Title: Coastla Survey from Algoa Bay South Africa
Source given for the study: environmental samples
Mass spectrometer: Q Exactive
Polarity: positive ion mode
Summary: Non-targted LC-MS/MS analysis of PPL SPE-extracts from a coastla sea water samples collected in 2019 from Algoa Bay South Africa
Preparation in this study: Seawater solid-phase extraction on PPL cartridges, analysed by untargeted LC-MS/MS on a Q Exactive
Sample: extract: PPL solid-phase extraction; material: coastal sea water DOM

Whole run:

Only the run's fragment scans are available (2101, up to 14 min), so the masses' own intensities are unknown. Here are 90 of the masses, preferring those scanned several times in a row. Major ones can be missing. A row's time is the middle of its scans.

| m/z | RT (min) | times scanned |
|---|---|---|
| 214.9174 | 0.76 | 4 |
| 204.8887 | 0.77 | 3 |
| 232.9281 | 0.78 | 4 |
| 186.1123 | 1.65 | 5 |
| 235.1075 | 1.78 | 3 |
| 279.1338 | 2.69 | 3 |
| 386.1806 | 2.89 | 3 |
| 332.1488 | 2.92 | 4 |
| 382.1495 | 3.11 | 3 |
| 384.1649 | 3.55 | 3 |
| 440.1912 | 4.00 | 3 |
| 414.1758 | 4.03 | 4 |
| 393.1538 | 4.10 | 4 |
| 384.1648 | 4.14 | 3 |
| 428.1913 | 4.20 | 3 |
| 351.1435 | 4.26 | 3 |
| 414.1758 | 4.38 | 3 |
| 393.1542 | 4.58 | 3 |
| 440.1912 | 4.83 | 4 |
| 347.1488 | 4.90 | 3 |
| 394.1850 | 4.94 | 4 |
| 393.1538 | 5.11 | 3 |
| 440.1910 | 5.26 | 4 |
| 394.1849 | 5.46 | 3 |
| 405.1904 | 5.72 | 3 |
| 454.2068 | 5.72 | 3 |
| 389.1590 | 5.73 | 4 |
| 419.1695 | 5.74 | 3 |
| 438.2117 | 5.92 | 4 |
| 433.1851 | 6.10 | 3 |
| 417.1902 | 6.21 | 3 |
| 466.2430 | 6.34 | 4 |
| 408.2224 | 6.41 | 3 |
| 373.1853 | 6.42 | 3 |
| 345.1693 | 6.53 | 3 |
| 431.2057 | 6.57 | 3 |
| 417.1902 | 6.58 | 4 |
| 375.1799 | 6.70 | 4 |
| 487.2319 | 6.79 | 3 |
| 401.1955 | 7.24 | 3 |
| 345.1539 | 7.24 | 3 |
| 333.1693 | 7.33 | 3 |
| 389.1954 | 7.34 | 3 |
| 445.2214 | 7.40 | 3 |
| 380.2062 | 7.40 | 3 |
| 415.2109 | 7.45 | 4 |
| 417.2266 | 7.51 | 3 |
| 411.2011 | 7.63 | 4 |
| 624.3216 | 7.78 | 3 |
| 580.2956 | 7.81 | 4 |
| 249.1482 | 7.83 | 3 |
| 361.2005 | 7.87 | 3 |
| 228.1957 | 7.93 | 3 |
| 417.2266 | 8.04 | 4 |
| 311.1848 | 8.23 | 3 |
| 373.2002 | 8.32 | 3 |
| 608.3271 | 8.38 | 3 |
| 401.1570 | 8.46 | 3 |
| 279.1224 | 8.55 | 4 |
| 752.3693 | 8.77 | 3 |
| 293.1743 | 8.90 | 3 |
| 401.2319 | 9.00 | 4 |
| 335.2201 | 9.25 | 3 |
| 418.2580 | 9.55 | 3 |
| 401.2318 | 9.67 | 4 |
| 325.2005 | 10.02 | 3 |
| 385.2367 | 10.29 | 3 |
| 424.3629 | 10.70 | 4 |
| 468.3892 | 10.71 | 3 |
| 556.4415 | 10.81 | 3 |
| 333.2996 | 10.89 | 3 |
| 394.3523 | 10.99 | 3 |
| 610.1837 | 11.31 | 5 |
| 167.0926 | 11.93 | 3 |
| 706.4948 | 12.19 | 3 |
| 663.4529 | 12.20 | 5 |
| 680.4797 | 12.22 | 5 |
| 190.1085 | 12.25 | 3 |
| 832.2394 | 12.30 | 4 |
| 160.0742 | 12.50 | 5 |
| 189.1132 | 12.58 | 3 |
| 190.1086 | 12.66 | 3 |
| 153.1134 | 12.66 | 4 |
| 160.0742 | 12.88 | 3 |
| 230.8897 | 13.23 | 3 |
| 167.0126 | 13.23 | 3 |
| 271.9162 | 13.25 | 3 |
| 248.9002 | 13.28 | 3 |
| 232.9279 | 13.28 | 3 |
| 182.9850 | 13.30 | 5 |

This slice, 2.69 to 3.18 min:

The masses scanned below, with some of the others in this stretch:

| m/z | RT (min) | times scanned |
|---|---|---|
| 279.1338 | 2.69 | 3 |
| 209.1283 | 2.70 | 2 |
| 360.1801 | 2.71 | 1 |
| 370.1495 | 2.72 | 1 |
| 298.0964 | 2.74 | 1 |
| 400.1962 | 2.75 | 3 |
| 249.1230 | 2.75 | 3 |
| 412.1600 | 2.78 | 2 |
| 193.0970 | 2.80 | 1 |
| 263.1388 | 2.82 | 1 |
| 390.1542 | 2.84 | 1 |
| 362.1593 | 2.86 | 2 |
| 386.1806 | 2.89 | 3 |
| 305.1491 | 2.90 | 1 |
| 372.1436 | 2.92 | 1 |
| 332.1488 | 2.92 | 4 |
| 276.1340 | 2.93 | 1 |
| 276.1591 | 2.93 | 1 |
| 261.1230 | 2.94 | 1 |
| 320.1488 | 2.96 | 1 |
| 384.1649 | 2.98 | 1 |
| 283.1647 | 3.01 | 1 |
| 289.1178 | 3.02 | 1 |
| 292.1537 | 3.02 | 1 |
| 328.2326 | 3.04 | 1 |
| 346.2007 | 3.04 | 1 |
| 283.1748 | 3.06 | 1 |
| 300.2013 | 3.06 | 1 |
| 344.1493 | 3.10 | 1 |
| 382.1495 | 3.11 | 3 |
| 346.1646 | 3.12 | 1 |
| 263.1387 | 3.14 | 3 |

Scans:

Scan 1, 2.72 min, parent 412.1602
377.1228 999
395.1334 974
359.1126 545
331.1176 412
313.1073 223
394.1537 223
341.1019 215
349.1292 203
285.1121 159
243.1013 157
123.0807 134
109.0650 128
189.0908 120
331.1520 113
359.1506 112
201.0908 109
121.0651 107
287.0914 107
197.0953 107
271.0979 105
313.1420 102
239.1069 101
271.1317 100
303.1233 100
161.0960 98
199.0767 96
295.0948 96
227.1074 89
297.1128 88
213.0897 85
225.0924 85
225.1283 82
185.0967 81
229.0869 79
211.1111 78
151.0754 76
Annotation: Tentative formulas, best first: C19H26NO9+ 0.89. If right, neutral C19H22O9, [M+NH4]+. Assuming C19H26NO9+: fragment formulas: 395.1334 C19H23O9+, 377.1228 C19H21O8+, 359.1126 C19H19O7+, 349.1292 C18H21O7+, 341.1019 C19H17O6+, 331.1176 C18H19O6+, 313.1073 C18H17O5+, 303.1233 C17H19O5+, 297.1128 C18H17O4+, 287.0914 C16H15O5+, 285.1121 C17H17O4+, 271.0979 C16H15O4+, 243.1013 C15H15O3+, 239.1069 C16H15O2+, 229.0869 C14H13O3+, 227.1074 C15H15O2+, 225.1283 C16H17O+, 211.1111 C15H15O+, 201.0908 C13H13O2+, 199.0767 C13H11O2+, 189.0908 C12H13O2+, 185.0967 C13H13O+, 161.0960 C11H13O+, 151.0754 C9H11O2+, 123.0807 C8H11O+, 121.0651 C8H9O+, 109.0650 C7H9O+.

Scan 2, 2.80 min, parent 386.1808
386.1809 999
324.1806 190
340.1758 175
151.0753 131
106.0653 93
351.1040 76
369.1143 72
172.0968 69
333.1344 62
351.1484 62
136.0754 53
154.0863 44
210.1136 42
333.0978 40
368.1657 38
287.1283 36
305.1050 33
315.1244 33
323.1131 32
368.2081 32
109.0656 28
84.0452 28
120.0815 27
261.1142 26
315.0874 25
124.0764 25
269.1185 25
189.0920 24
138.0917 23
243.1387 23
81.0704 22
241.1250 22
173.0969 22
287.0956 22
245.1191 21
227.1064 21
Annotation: Ion C18H28NO8+, likely [M+H]+ of C18H27NO8; structure open.
Peaks: 81.0704: C6H9+; 84.0452: C4H6NO+; 106.0653: C7H8N+; 109.0656: C7H9O+; 120.0815: C8H10N+; 124.0764: C7H10NO+; 136.0754: C8H10NO+; 138.0917: C8H12NO+; 151.0753: C9H11O2+; 154.0863: C8H12NO2+; 172.0968: C8H14NO3+; 173.0969: C12H13O+; 189.0920: C12H13O2+ (C6H15NO6 lost); 210.1136: C11H16NO3+ (C7H12O5 lost); 227.1064: C15H15O2+; 243.1387: C16H19O2+; 269.1185: C17H17O3+; 287.1283: C17H19O4+; 323.1131: C16H19O7+; 324.1806: C17H26NO5+ (CH2O3 lost); 333.1344: C18H21O6+ (2 H2O + NH3 lost); 340.1758: C17H26NO6+ (CH2O2 lost); 386.1809: C18H28NO8+ precursor

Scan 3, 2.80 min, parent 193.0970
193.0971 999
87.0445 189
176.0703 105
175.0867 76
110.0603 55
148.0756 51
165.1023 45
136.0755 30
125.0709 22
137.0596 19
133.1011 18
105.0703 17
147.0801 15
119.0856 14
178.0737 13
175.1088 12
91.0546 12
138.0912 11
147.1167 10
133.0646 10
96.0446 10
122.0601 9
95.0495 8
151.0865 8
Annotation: Ion formula C10H13N2O2+; adduct and structure open.
Peaks: 87.0445: C4H7O2+ (C6H6N2 lost); 91.0546: C7H7+ (C3H6N2O2 lost); 95.0495: C6H7O+ (C4H6N2O lost); 96.0446: C5H6NO+ (C5H7NO lost); 105.0703: C8H9+ (C2H4N2O2 lost); 110.0603: C6H8NO+ (C4H5NO lost); 119.0856: C9H11+ (CH2N2O2 lost); 122.0601: C7H8NO+ (C3H5NO lost); 125.0709: C6H9N2O+ (C4H4O lost); 133.0646: C9H9O+ (CH4N2O lost); 136.0755: C8H10NO+ (C2H3NO lost); 137.0596: C8H9O2+ (C2H4N2 lost); 138.0912: C8H12NO+ (C2HNO lost); 148.0756: C9H10NO+ (CH3NO lost); 151.0865: C8H11N2O+ (C2H2O lost); 165.1023: C9H13N2O+ (CO lost); 175.0867: C10H11N2O+ (H2O lost); 176.0703: C10H10NO2+ (NH3 lost); 193.0971: C10H13N2O2+ precursor

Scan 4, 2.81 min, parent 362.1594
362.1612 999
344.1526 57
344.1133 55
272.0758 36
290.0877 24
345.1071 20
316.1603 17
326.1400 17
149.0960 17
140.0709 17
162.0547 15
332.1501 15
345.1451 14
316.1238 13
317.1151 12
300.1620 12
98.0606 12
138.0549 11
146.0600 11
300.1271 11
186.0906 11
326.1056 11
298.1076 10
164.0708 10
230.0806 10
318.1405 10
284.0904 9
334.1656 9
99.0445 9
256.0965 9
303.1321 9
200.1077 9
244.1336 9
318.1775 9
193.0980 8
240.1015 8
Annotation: Best ion formula, uncertain: C19H24NO6+. A better scan would help confirm this.

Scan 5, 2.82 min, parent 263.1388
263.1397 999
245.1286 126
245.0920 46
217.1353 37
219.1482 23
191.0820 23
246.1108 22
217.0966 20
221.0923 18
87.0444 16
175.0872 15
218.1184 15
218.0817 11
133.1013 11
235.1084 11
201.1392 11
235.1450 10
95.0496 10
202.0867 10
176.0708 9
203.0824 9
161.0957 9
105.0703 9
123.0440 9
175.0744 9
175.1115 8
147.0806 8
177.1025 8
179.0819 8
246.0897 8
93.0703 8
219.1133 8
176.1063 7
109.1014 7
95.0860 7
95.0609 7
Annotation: [M+H]+ of C14H18N2O3; best candidate, uncertain: Reposal, CCC1(C2=CC3CCC(C2)C3)C(=O)NC(=O)NC1=O.
Chance of each structure for C14H18N2O3 [M+H]+: Reposal, CCC1(C2=CC3CCC(C2)C3)C(=O)NC(=O)NC1=O (66%); not listed (34%)
Peaks: 87.0444: C4H7O2+ (C10H12N2O lost); 93.0703: C7H9+ (C7H10N2O3 lost); 95.0496: C6H7O+ (C8H12N2O2 lost); 95.0609: C5H7N2+ (C9H12O3 lost); 95.0860: C7H11+ (C7H8N2O3 lost); 105.0703: C8H9+ (C6H10N2O3 lost); 109.1014: C8H13+ (C6H6N2O3 lost); 123.0440: C7H7O2+ (C7H12N2O lost); 133.1013: C10H13+ (C4H6N2O3 lost); 147.0806: C10H11O+ (C4H8N2O2 lost); 161.0957: C11H13O+ (C3H6N2O2 lost); 175.0872: C10H11N2O+ (C4H8O2 lost); 175.1115: C12H15O+ (C2H4N2O2 lost); 176.0708: C10H10NO2+ (C4H9NO lost); 176.1063: C11H14NO+ (C3H5NO2 lost); 177.1025: C10H13N2O+ (C4H6O2 lost); 179.0819: C9H11N2O2+ (C5H8O lost); 191.0820: C10H11N2O2+ (C4H8O lost); 201.1392: C13H17N2+ (CH2O3 lost); 202.0867: C12H12NO2+ (C2H7NO lost); 203.0824: C11H11N2O2+ (C3H8O lost); 217.0966: C12H13N2O2+ (C2H6O lost); 218.0817: C12H12NO3+ (C2H7N lost); 218.1184: C13H16NO2+ (CH3NO lost); 219.1133: C12H15N2O2+ (C2H4O lost); 221.0923: C11H13N2O3+ (C3H6 lost); 235.1084: C12H15N2O3+ (C2H4 lost); 235.1450: C13H19N2O2+ (CO lost); 245.1286: C14H17N2O2+ (H2O lost); 263.1397: C14H19N2O3+ precursor

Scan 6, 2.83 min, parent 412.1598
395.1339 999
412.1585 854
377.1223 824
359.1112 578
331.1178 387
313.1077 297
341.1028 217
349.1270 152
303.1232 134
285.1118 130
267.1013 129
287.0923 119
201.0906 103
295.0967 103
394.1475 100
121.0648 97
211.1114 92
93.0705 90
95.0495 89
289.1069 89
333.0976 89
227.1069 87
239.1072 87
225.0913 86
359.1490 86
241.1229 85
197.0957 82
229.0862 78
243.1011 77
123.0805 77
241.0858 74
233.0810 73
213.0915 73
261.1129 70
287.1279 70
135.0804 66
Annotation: Ion C19H26NO9+, likely [M+NH4]+ of C19H22O9; structure open.
Peaks: 93.0705: C7H9+; 95.0495: C6H7O+; 121.0648: C8H9O+; 123.0805: C8H11O+; 135.0804: C9H11O+; 197.0957: C14H13O+; 201.0906: C13H13O2+; 211.1114: C15H15O+; 213.0915: C14H13O2+ (C5H13NO7 lost); 225.0913: C15H13O2+; 227.1069: C15H15O2+ (C4H11NO7 lost); 229.0862: C14H13O3+ (C5H13NO6 lost); 233.0810: C13H13O4+ (C6H13NO5 lost); 239.1072: C16H15O2+; 241.1229: C16H17O2+ (C3H9NO7 lost); 243.1011: C15H15O3+ (C4H11NO6 lost); 261.1129: C15H17O4+ (C4H9NO5 lost); 267.1013: C17H15O3+; 285.1118: C17H17O4+; 287.0923: C16H15O5+; 287.1279: C17H19O4+ (C2H7NO5 lost); 289.1069: C16H17O5+ (C3H9NO4 lost); 295.0967: C18H15O4+; 303.1232: C17H19O5+ (C2H7NO4 lost); 313.1077: C18H17O5+; 331.1178: C18H19O6+; 333.0976: C17H17O7+; 341.1028: C19H17O6+; 395.1339: C19H23O9+ (NH3 lost); 412.1585: C19H26NO9+ precursor

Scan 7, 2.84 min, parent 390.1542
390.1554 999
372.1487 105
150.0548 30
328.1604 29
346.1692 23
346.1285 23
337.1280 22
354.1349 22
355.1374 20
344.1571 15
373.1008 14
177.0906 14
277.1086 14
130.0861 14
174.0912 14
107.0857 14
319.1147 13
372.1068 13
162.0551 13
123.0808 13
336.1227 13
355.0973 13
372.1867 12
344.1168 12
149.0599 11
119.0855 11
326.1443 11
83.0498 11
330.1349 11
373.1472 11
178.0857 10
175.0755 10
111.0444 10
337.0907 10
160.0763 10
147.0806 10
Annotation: Best ion formula, uncertain: C20H24NO7+.

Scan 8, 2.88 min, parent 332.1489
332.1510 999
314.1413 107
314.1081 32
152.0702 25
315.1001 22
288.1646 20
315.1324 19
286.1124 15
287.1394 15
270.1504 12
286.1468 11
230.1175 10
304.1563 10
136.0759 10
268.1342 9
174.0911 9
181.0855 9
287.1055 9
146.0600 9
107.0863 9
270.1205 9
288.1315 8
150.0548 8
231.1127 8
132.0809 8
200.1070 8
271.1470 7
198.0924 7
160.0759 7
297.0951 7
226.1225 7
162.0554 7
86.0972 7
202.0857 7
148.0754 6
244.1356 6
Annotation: Best ion formula, uncertain: C18H22NO5+.

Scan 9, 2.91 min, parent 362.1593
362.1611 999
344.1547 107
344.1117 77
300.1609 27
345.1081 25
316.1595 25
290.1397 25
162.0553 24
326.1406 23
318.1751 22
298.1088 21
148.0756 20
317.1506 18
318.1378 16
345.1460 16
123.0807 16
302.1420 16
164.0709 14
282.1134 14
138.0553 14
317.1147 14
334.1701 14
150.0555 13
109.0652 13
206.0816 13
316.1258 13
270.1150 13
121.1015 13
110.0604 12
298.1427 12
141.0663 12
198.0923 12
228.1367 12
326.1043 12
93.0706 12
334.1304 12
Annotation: Best ion formula, uncertain: C19H24NO6+.

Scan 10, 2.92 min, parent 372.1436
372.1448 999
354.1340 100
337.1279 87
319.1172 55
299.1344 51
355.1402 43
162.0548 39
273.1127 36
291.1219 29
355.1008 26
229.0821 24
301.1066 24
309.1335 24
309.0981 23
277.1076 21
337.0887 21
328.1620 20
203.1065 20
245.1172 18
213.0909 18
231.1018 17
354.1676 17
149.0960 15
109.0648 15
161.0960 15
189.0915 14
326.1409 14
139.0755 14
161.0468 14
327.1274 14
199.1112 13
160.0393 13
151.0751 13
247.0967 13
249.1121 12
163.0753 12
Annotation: Best ion formula, uncertain: C20H22NO6+.
Peaks: 109.0648: C7H9O+; 139.0755: C8H11O2+; 149.0960: C10H13O+; 151.0751: C9H11O2+; 160.0393: C9H6NO2+; 161.0468: C9H7NO2+•; 161.0960: C11H13O+; 162.0548: C9H8NO2+; 163.0753: C10H11O2+; 189.0915: C12H13O2+ (C8H9NO4 lost); 199.1112: C14H15O+ (C6H7NO5 lost); 203.1065: C13H15O2+ (C7H7NO4 lost); 213.0909: C14H13O2+ (C6H9NO4 lost); 231.1018: C14H15O3+ (C6H7NO3 lost); 245.1172: C15H17O3+ (C5H5NO3 lost); 247.0967: C14H15O4+ (C6H7NO2 lost); 249.1121: C14H17O4+ (C6H5NO2 lost); 273.1127: C16H17O4+ (C4H5NO2 lost); 277.1076: C15H17O5+ (C5H5NO lost); 301.1066: C17H17O5+ (C3H5NO lost); 319.1172: C17H19O6+ (C3H3N lost); 354.1340: C20H20NO5+ (H2O lost); 372.1448: C20H22NO6+ precursor

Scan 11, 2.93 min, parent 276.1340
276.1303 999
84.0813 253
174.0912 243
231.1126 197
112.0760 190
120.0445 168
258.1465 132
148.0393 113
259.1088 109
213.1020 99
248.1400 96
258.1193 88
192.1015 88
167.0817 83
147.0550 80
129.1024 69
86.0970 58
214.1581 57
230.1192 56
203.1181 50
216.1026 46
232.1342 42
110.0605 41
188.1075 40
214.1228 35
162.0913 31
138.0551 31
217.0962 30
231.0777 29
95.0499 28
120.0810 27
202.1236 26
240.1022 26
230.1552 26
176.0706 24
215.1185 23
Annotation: Ion C14H18N3O3+, likely [M+H]+ of C14H17N3O3; structure open.
Peaks: 84.0813: C5H10N+ (C9H8N2O3 lost); 86.0970: C5H12N+ (C9H6N2O3 lost); 95.0499: C6H7O+ (C8H11N3O2 lost); 110.0605: C6H8NO+ (C8H10N2O2 lost); 112.0760: C6H10NO+ (C8H8N2O2 lost); 120.0445: C7H6NO+ (C7H12N2O2 lost); 120.0810: C8H10N+ (C6H8N2O3 lost); 129.1024: C6H13N2O+ (C8H5NO2 lost); 138.0551: C7H8NO2+ (C7H10N2O lost); 147.0550: C8H7N2O+ (C6H11NO2 lost); 148.0393: C8H6NO2+ (C6H12N2O lost); 162.0913: C10H12NO+ (C4H6N2O2 lost); 167.0817: C8H11N2O2+ (C6H7NO lost); 174.0912: C11H12NO+ (C3H6N2O2 lost); 176.0706: C10H10NO2+ (C4H8N2O lost); 188.1075: C12H14NO+ (C2H4N2O2 lost); 192.1015: C11H14NO2+ (C3H4N2O lost); 202.1236: C13H16NO+ (CH2N2O2 lost); 203.1181: C12H15N2O+ (C2H3NO2 lost); 213.1020: C13H13N2O+ (CH5NO2 lost); 215.1185: C13H15N2O+ (CH3NO2 lost); 216.1026: C13H14NO2+ (CH4N2O lost); 231.0777: C12H11N2O3+ (C2H7N lost); 231.1126: C13H15N2O2+ (CH3NO lost); 248.1400: C13H18N3O2+ (CO lost); 259.1088: C14H15N2O3+ (NH3 lost)

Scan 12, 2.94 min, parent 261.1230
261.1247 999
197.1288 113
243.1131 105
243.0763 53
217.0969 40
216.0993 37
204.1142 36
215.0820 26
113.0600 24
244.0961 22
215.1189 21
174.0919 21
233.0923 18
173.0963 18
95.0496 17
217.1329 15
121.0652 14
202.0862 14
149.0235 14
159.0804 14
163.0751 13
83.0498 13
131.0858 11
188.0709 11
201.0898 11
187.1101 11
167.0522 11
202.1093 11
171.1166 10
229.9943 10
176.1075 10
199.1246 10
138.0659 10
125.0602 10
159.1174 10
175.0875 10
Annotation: Ion formula C14H17N2O3+; adduct and structure open.
Chance of each structure for C14H16N2O3 [M+H]+: N-acetyl-N-[2-(5-hydroxy-1H-indol-3-yl)ethyl]acetamide, CC(=O)N(CCc1c[nH]c2ccc(O)cc12)C(C)=O (6%); COc1ccc2[nH]cc(CCNC(=O)C(C)=O)c2c1 (in silico) (4%); not listed (90%)
Peaks: 83.0498: C5H7O+ (C9H10N2O2 lost); 95.0496: C6H7O+ (C8H10N2O2 lost); 113.0600: C6H9O2+ (C8H8N2O lost); 121.0652: C8H9O+ (C6H8N2O2 lost); 125.0602: C7H9O2+ (C7H8N2O lost); 131.0858: C10H11+ (C4H6N2O3 lost); 149.0235: C8H5O3+ (C6H12N2 lost); 159.0804: C11H11O+ (C3H6N2O2 lost); 159.1174: C12H15+ (C2H2N2O3 lost); 163.0751: C10H11O2+ (C4H6N2O lost); 171.1166: C13H15+ (CH2N2O3 lost); 173.0963: C12H13O+ (C2H4N2O2 lost); 174.0919: C11H12NO+ (C3H5NO2 lost); 175.0875: C10H11N2O+ (C4H6O2 lost); 176.1075: C11H14NO+ (C3H3NO2 lost); 188.0709: C11H10NO2+ (C3H7NO lost); 202.0862: C12H12NO2+ (C2H5NO lost); 204.1142: C13H16O2+•; 215.0820: C12H11N2O2+ (C2H6O lost); 215.1189: C13H15N2O+ (CH2O2 lost); 217.0969: C12H13N2O2+ (C2H4O lost); 233.0923: C12H13N2O3+ (C2H4 lost); 243.1131: C14H15N2O2+ (H2O lost); 261.1247: C14H17N2O3+ precursor

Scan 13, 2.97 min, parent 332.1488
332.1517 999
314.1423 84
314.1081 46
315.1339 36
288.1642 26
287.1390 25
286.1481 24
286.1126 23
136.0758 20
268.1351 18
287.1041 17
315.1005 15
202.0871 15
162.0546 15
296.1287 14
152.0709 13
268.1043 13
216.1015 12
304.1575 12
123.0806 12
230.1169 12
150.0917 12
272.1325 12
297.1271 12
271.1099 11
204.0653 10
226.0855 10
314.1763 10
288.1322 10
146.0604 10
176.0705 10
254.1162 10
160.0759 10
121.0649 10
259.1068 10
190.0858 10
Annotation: Ion C18H22NO5+, likely [M+H]+ of C18H21NO5; structure open.

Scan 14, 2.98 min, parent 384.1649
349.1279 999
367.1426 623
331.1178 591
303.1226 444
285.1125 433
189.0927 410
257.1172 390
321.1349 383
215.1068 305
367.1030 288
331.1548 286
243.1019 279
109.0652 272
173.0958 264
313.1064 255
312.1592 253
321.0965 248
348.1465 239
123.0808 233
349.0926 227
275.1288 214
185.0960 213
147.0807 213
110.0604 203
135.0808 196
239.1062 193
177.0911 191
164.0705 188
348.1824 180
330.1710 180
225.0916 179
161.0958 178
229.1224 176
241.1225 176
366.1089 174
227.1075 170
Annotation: Ion formula C18H26NO8+; adduct and structure open.
Peaks: 109.0652: C7H9O+; 123.0808: C8H11O+; 135.0808: C9H11O+; 147.0807: C10H11O+; 161.0958: C11H13O+; 164.0705: C9H10NO2+; 173.0958: C12H13O+; 177.0911: C11H13O2+; 185.0960: C13H13O+ (C5H13NO7 lost); 215.1068: C14H15O2+ (C4H11NO6 lost); 225.0916: C15H13O2+; 227.1075: C15H15O2+; 229.1224: C15H17O2+ (C3H9NO6 lost); 239.1062: C16H15O2+; 241.1225: C16H17O2+; 243.1019: C15H15O3+; 257.1172: C16H17O3+; 275.1288: C16H19O4+ (C2H7NO4 lost); 285.1125: C17H17O4+; 303.1226: C17H19O5+; 321.0965: C16H17O7+; 331.1178: C18H19O6+ (2 H2O + NH3 lost); 349.1279: C18H21O7+ (H2O + NH3 lost)

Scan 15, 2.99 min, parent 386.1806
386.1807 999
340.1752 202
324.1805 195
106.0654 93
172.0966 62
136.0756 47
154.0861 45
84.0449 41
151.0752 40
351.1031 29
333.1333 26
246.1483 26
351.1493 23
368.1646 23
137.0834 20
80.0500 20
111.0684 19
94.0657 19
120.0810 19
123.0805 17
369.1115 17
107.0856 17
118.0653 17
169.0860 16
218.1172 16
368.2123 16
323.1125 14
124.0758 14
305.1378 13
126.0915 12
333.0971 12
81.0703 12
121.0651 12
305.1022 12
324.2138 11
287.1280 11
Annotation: Ion formula C18H28NO8+; adduct and structure open.
Peaks: 80.0500: C5H6N+; 81.0703: C6H9+; 84.0449: C4H6NO+; 94.0657: C6H8N+; 106.0654: C7H8N+; 107.0856: C8H11+; 118.0653: C8H8N+; 120.0810: C8H10N+; 121.0651: C8H9O+; 123.0805: C8H11O+; 124.0758: C7H10NO+; 126.0915: C7H12NO+; 136.0756: C8H10NO+; 151.0752: C9H11O2+; 154.0861: C8H12NO2+; 169.0860: C9H13O3+; 172.0966: C8H14NO3+; 218.1172: C13H16NO2+ (C5H12O6 lost); 246.1483: C15H20NO2+ (C3H8O6 lost); 287.1280: C17H19O4+; 305.1022: C16H17O6+; 323.1125: C16H19O7+; 324.1805: C17H26NO5+ (CH2O3 lost); 333.1333: C18H21O6+ (2 H2O + NH3 lost); 340.1752: C17H26NO6+ (CH2O2 lost); 386.1807: C18H28NO8+ precursor

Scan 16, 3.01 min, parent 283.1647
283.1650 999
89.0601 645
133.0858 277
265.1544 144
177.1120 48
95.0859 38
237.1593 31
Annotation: Ion C14H23N2O4+, likely [M+H]+ of C14H22N2O4; structure open. A better scan would help confirm this.
Peaks: 95.0859: C7H11+ (C7H12N2O4 lost); 237.1593: C13H21N2O2+ (CH2O2 lost); 265.1544: C14H21N2O3+ (H2O lost); 283.1650: C14H23N2O4+ precursor

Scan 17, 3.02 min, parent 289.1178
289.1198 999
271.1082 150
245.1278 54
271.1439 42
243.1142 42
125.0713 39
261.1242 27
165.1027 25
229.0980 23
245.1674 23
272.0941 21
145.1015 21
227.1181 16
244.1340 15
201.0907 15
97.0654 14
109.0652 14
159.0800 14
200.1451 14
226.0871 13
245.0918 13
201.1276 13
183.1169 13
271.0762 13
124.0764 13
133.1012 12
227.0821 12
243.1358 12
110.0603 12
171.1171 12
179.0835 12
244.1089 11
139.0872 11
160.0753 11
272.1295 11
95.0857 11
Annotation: [M+H]+ of C15H16N2O4; best candidate, uncertain: Apaziquone, Cn1c(C=CCO)c(CO)c2c1C(=O)C=C(N1CC1)C2=O.
Chance of each structure for C15H16N2O4 [M+H]+: Apaziquone, Cn1c(C=CCO)c(CO)c2c1C(=O)C=C(N1CC1)C2=O (66%); not listed (34%)
Peaks: 95.0857: C7H11+ (C8H6N2O4 lost); 97.0654: C6H9O+ (C9H8N2O3 lost); 109.0652: C7H9O+ (C8H8N2O3 lost); 110.0603: C6H8NO+ (C9H9NO3 lost); 124.0764: C7H10NO+ (C8H7NO3 lost); 125.0713: C6H9N2O+ (C9H8O3 lost); 133.1012: C10H13+ (C5H4N2O4 lost); 139.0872: C7H11N2O+ (C8H6O3 lost); 145.1015: C11H13+ (C4H4N2O4 lost); 159.0800: C11H11O+ (C4H6N2O3 lost); 160.0753: C10H10NO+ (C5H7NO3 lost); 165.1027: C9H13N2O+ (C6H4O3 lost); 171.1171: C13H15+ (C2H2N2O4 lost); 183.1169: C14H15+ (CH2N2O4 lost); 201.0907: C13H13O2+ (C2H4N2O2 lost); 201.1276: C14H17O+ (CN2O3 lost); 226.0871: C14H12NO2+ (CH5NO2 lost); 227.0821: C13H11N2O2+ (C2H6O2 lost); 227.1181: C14H15N2O+ (CH2O3 lost); 229.0980: C13H13N2O2+ (C2H4O2 lost); 245.0918: C13H13N2O3+ (C2H4O lost); 261.1242: C14H17N2O3+ (CO lost); 271.1082: C15H15N2O3+ (H2O lost); 289.1198: C15H17N2O4+ precursor

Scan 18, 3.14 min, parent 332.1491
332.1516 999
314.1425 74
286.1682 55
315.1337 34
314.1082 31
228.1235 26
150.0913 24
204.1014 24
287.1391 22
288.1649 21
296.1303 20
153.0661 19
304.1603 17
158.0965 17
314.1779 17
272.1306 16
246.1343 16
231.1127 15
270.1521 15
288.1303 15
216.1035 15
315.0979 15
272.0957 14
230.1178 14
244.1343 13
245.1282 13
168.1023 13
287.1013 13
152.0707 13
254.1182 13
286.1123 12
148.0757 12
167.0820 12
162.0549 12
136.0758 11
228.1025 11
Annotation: Best ion formula, uncertain: C18H22NO5+. A better scan would help confirm this.

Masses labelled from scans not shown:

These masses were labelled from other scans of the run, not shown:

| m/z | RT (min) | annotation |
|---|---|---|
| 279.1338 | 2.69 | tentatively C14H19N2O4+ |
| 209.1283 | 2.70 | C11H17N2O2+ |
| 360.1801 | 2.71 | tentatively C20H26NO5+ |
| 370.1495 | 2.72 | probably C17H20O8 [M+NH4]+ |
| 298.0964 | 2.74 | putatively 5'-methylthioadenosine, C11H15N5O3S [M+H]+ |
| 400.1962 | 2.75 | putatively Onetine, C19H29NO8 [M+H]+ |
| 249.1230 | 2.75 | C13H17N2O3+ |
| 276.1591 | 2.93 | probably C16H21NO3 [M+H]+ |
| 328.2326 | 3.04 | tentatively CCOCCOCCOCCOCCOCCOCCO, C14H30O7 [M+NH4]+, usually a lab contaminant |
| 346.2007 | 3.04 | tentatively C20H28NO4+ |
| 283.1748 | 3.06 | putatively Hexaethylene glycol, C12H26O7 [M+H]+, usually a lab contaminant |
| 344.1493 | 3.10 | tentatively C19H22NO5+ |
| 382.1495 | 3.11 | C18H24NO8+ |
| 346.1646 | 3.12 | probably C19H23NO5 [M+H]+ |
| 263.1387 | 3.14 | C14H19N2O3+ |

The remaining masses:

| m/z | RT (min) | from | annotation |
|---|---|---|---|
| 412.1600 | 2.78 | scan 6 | probably C19H22O9 [M+NH4]+ |
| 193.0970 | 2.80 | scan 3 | C10H13N2O2+ |
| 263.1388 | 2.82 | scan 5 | tentatively Reposal, C14H18N2O3 [M+H]+ |
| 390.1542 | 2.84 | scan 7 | tentatively C20H24NO7+ |
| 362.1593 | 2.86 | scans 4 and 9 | tentatively C19H24NO6+ |
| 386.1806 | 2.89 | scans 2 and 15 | probably C18H27NO8 [M+H]+ |
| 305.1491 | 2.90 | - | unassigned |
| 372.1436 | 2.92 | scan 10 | tentatively C20H22NO6+ |
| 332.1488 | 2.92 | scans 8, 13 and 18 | probably C18H21NO5 [M+H]+ |
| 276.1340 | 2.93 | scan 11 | probably C14H17N3O3 [M+H]+ |
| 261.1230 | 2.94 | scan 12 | C14H17N2O3+ |
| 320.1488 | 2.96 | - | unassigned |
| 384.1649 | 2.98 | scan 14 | C18H26NO8+ |
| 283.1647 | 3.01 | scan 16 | probably C14H22N2O4 [M+H]+ |
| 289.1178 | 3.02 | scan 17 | tentatively Apaziquone, C15H16N2O4 [M+H]+ |
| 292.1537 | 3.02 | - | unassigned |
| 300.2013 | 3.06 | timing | probably [M+NH4]+ of the molecule that gives 283.1748 (putatively Hexaethylene glycol), usually a lab contaminant |

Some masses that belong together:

- At 3.06 min, 2 masses probably come from one molecule, putatively Hexaethylene glycol (C12H26O7), usually a lab contaminant: 283.1748 [M+H]+ and 300.2013 [M+NH4]+.